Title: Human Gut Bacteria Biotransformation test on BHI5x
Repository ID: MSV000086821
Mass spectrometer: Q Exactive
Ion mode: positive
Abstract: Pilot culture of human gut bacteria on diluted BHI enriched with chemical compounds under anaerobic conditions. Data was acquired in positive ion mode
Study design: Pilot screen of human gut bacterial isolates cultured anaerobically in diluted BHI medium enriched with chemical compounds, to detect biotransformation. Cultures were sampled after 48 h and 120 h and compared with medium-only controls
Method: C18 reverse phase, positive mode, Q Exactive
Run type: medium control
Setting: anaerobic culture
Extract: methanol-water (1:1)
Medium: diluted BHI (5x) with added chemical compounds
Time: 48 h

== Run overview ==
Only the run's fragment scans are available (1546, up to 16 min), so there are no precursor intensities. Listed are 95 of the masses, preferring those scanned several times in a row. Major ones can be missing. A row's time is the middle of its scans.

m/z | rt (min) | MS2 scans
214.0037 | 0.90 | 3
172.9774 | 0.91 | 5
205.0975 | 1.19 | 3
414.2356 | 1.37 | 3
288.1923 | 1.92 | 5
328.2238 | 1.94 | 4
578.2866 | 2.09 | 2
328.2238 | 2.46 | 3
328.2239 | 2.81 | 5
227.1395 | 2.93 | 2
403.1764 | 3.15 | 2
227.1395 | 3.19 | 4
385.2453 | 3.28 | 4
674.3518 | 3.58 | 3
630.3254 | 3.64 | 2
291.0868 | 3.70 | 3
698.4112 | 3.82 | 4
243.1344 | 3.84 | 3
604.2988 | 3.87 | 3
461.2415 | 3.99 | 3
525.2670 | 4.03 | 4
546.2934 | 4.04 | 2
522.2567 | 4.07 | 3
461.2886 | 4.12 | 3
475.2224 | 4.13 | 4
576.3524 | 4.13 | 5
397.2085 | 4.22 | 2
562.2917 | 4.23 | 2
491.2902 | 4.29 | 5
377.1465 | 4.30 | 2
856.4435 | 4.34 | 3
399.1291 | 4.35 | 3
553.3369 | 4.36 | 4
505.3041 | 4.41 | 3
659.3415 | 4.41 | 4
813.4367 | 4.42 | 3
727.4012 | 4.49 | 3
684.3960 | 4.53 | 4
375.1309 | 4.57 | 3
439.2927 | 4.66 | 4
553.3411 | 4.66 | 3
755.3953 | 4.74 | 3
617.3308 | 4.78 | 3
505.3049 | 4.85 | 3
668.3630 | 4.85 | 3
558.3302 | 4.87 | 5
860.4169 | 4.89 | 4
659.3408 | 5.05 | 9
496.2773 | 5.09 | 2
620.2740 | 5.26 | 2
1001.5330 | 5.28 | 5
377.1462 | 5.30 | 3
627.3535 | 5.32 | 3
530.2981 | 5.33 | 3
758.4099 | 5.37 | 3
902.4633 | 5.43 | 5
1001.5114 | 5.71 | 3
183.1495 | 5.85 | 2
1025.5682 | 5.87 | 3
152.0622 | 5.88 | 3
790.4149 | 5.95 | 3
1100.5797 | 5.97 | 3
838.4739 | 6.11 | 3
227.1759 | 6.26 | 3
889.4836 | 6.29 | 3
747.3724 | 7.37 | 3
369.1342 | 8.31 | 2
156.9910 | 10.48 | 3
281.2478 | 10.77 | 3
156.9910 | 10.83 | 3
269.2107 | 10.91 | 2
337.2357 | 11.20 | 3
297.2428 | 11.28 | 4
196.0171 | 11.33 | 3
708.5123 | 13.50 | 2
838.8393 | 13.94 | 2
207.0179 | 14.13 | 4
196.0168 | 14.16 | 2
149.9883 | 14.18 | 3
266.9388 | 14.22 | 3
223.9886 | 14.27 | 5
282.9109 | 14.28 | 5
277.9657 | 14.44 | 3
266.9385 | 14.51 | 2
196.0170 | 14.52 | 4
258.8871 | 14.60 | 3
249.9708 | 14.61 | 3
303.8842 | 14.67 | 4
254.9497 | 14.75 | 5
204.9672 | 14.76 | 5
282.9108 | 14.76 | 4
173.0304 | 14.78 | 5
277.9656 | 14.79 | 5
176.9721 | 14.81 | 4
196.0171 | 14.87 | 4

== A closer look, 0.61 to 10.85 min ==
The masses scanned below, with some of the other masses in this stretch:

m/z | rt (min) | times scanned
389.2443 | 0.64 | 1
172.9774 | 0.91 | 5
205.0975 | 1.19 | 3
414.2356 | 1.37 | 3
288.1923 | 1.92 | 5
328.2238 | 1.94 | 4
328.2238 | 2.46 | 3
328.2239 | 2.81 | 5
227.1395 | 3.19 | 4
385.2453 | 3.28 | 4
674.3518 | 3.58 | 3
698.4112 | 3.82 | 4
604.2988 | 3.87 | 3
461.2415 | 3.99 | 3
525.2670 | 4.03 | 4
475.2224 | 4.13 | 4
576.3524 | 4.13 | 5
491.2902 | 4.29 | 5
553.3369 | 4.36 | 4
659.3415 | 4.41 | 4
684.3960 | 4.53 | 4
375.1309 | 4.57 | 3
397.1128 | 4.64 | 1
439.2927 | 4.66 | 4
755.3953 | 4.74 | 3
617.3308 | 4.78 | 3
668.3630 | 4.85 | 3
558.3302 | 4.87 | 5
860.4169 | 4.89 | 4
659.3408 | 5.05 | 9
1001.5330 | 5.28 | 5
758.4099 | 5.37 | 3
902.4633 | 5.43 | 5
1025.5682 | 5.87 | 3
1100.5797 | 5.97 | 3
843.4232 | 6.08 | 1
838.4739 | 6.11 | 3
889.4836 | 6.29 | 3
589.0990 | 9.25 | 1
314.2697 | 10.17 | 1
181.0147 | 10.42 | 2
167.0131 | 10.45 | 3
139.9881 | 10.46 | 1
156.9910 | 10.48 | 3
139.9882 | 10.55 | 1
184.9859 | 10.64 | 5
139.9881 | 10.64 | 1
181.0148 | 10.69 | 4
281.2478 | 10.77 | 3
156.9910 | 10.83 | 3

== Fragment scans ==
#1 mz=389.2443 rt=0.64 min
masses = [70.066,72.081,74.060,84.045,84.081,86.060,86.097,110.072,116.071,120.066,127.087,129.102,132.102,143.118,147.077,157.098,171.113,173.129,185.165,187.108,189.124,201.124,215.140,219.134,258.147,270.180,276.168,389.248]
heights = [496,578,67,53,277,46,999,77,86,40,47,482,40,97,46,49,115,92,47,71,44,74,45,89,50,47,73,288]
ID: Formula only (level 4): C22H32N2O4, [M+H]+.
Peaks: 70.066: C4H8N+; 72.081: C4H10N+; 74.060: C3H8NO+; 84.045: C4H6NO+; 84.081: C5H10N+; 86.060: C4H8NO+; 86.097: C5H12N+; 116.071: C5H10NO2+; 120.066: C4H10NO3+; 127.087: C6H11N2O+; 129.102: C6H13N2O+; 132.102: C6H14NO2+; 143.118: C7H15N2O+; 147.077: C5H11N2O3+; 157.098: C7H13N2O2+; 171.113: C8H15N2O2+; 173.129: C8H17N2O2+; 185.165: C10H21N2O+; 187.108: C8H15N2O3+; 189.124: C8H17N2O3+; 201.124: C9H17N2O3+; 215.140: C10H19N2O3+; 219.134: C9H19N2O4+; 389.248: C22H33N2O4+ precursor

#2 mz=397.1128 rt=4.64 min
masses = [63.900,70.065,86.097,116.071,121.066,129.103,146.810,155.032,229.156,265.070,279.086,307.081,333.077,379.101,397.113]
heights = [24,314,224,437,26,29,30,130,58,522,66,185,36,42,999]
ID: Ion C17H18N4NaO6+, likely [M+Na]+ of C17H18N4O6; structure open. Likely class: Pteridines and derivatives. Another ion of the same compound would help confirm this.
Peaks: 70.065: C4H8N+; 86.097: C5H12N+; 116.071: C5H10NO2+; 121.066: C8H9O+; 129.103: C6H13N2O+; 155.032: C5H8NaO4+; 265.070: C12H10N4NaO2+; 307.081: C14H12N4NaO3+; 379.101: C17H16N4NaO5+; 397.113: C17H18N4NaO6+ precursor

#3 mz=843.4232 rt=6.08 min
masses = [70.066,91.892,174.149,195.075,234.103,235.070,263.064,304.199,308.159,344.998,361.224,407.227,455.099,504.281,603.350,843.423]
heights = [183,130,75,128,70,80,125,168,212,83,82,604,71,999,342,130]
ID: Ion C38H60N8NaO12+, likely [M+Na]+ of C38H60N8O12; structure open. Likely class: Polypeptides. Another ion of the same compound would help confirm this.
Peaks: 70.066: C4H8N+; 174.149: C9H20NO2+; 234.103: C15H12N3+; 843.423: C38H60N8NaO12+ precursor

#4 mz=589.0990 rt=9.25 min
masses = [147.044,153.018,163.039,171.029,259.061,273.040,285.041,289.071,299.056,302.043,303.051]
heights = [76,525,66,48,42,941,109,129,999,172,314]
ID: The ion is C30H21O13+.
Peaks: 147.044: C9H7O2+; 153.018: C7H5O4+; 163.039: C9H7O3+; 171.029: C7H7O5+; 259.061: C14H11O5+; 273.040: C14H9O6+; 285.041: C15H9O6+; 289.071: C15H13O6+; 299.056: C16H11O6+; 302.043: C15H10O7+•; 303.051: C15H11O7+

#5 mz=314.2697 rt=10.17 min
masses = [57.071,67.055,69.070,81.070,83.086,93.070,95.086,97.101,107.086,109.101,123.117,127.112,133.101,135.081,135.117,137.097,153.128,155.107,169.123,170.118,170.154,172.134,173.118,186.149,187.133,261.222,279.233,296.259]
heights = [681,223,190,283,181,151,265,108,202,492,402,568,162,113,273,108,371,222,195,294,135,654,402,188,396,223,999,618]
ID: The ion is C18H36NO3+.
Peaks: 57.071: C4H9+; 67.055: C5H7+; 69.070: C5H9+; 81.070: C6H9+; 83.086: C6H11+; 93.070: C7H9+; 95.086: C7H11+; 97.101: C7H13+; 107.086: C8H11+; 109.101: C8H13+; 123.117: C9H15+; 127.112: C8H15O+; 133.101: C10H13+; 135.081: C9H11O+; 135.117: C10H15+; 137.097: C9H13O+; 153.128: C10H17O+; 155.107: C9H15O2+; 169.123: C10H17O2+; 170.118: C9H16NO2+; 170.154: C10H20NO+; 172.134: C9H18NO2+; 173.118: C9H17O3+; 186.149: C10H20NO2+; 187.133: C10H19O3+; 261.222: C18H29O+; 279.233: C18H31O2+; 296.259: C18H34NO2+

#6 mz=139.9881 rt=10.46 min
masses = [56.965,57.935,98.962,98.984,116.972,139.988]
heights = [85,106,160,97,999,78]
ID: Reads as inorganic or metal-containing ion.

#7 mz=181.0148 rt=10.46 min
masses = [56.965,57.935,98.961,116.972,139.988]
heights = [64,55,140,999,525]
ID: Reads as inorganic or metal-containing ion.

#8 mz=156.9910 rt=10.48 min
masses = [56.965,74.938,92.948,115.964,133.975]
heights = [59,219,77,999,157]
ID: Reads as inorganic or metal-containing ion.

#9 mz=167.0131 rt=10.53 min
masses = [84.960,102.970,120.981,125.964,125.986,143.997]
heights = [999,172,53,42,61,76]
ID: Reads as inorganic or metal-containing ion.

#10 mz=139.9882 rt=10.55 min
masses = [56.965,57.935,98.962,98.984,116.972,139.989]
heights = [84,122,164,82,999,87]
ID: Reads as inorganic or metal-containing ion. This scan alone may not settle the call.

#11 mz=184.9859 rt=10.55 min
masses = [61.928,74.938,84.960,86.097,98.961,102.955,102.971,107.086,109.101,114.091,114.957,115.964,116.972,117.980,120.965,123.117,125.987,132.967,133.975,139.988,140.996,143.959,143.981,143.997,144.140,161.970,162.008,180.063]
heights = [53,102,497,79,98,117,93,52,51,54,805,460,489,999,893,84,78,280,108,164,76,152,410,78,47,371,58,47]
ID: Reads as inorganic or metal-containing ion.

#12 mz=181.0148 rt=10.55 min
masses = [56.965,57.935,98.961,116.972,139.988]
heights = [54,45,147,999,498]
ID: Reads as inorganic or metal-containing ion.

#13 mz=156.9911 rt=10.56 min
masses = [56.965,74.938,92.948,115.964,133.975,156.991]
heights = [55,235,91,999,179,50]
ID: Reads as inorganic or metal-containing ion.

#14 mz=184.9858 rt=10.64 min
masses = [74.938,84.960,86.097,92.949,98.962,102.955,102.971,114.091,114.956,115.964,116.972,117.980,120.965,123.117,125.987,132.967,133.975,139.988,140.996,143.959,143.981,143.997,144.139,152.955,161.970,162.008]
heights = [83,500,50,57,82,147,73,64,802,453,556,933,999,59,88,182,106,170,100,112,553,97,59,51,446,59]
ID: Reads as inorganic or metal-containing ion.

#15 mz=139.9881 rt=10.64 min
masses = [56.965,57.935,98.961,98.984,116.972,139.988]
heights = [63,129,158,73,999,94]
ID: Probably not a sample metabolite as such: nickel adduct ion, NiC4H6N2+.

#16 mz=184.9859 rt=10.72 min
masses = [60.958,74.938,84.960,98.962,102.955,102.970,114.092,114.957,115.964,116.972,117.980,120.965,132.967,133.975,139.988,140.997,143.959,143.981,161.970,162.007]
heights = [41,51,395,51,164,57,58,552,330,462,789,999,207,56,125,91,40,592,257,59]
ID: Reads as inorganic or metal-containing ion.

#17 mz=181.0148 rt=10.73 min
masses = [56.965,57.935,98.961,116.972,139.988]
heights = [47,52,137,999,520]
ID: Reads as inorganic or metal-containing ion.

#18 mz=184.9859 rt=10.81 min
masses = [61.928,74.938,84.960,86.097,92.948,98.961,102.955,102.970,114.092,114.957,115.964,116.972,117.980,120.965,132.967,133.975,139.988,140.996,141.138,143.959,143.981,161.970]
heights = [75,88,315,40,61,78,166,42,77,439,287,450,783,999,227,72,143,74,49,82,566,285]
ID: Reads as inorganic or metal-containing ion.

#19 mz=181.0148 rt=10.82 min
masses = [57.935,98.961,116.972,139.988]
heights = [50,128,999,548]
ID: Reads as inorganic or metal-containing ion.

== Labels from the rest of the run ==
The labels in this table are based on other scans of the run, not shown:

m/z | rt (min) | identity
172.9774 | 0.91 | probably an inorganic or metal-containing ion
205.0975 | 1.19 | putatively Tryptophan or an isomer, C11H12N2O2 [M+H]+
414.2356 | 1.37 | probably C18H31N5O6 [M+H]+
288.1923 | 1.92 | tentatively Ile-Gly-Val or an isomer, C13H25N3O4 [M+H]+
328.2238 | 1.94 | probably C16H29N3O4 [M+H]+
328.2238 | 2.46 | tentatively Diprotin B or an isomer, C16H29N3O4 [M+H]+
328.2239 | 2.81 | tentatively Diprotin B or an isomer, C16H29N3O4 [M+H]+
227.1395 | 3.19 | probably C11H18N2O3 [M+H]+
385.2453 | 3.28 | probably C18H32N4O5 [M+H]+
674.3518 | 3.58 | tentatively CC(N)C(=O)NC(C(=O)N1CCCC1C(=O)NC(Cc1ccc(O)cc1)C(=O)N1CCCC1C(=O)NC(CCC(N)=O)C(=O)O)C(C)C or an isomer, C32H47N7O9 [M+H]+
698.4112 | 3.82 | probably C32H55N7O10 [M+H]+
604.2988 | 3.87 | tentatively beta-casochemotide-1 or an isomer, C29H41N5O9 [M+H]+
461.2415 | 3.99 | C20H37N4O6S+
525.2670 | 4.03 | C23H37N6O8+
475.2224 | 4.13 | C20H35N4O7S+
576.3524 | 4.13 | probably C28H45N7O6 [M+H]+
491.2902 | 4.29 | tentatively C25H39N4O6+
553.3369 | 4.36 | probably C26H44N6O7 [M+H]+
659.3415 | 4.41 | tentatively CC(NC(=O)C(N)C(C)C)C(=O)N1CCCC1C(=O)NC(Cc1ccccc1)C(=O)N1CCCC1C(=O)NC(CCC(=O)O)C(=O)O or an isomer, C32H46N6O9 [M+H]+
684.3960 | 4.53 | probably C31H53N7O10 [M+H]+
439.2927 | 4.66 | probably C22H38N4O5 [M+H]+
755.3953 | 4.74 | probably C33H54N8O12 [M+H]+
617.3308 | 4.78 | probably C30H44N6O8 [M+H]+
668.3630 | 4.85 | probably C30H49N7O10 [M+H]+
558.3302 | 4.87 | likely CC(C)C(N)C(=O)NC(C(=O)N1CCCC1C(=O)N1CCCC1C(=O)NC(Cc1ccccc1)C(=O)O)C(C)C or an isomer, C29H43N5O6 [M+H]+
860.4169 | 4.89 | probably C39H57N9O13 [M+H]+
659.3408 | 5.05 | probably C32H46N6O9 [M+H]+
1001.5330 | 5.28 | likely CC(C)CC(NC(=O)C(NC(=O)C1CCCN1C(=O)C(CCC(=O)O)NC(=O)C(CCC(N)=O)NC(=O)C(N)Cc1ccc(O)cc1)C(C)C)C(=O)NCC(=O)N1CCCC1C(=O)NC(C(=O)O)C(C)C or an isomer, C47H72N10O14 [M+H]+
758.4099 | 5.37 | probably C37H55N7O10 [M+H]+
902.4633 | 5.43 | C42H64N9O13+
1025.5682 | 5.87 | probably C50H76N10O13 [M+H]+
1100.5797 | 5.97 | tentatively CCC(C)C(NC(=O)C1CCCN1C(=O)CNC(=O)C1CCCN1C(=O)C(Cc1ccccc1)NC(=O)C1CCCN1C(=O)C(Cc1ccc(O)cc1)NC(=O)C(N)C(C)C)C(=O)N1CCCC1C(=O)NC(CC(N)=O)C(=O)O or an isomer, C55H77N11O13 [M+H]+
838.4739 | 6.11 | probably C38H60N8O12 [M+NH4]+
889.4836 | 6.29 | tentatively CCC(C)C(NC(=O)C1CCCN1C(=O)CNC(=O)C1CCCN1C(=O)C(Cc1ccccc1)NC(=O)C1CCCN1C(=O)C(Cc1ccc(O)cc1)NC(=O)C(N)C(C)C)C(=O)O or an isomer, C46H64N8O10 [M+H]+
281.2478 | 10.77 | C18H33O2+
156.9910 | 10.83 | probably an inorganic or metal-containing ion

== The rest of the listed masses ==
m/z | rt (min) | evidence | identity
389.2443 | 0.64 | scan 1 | probably C22H32N2O4 [M+H]+
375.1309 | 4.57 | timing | probably [M+H]+ of the molecule that gives 397.1128 (C17H18N4O6)
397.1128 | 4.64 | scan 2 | probably C17H18N4O6 [M+Na]+
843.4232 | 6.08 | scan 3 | probably C38H60N8O12 [M+Na]+
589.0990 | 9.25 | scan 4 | C30H21O13+
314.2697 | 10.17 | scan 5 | C18H36NO3+
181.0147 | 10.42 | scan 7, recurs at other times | probably an inorganic or metal-containing ion (perhaps background, or a peak's tail)
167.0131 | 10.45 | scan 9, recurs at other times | probably an inorganic or metal-containing ion (perhaps background, or a peak's tail)
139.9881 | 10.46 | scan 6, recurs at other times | probably an inorganic or metal-containing ion (perhaps background, or a peak's tail)
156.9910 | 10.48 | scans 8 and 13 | probably an inorganic or metal-containing ion
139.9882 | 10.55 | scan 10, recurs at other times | probably an inorganic or metal-containing ion (perhaps background, or a peak's tail)
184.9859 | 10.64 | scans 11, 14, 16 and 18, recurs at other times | probably an inorganic or metal-containing ion (perhaps background, or a peak's tail)
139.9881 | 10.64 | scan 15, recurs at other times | probably a nickel adduct ion (perhaps background, or a peak's tail)
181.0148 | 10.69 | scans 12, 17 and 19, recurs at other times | probably an inorganic or metal-containing ion (perhaps background, or a peak's tail)

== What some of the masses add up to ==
- At 4.64 min, 2 masses probably come from one molecule, C17H18N4O6: 397.1128 [M+Na]+ and 375.1309 [M+H]+.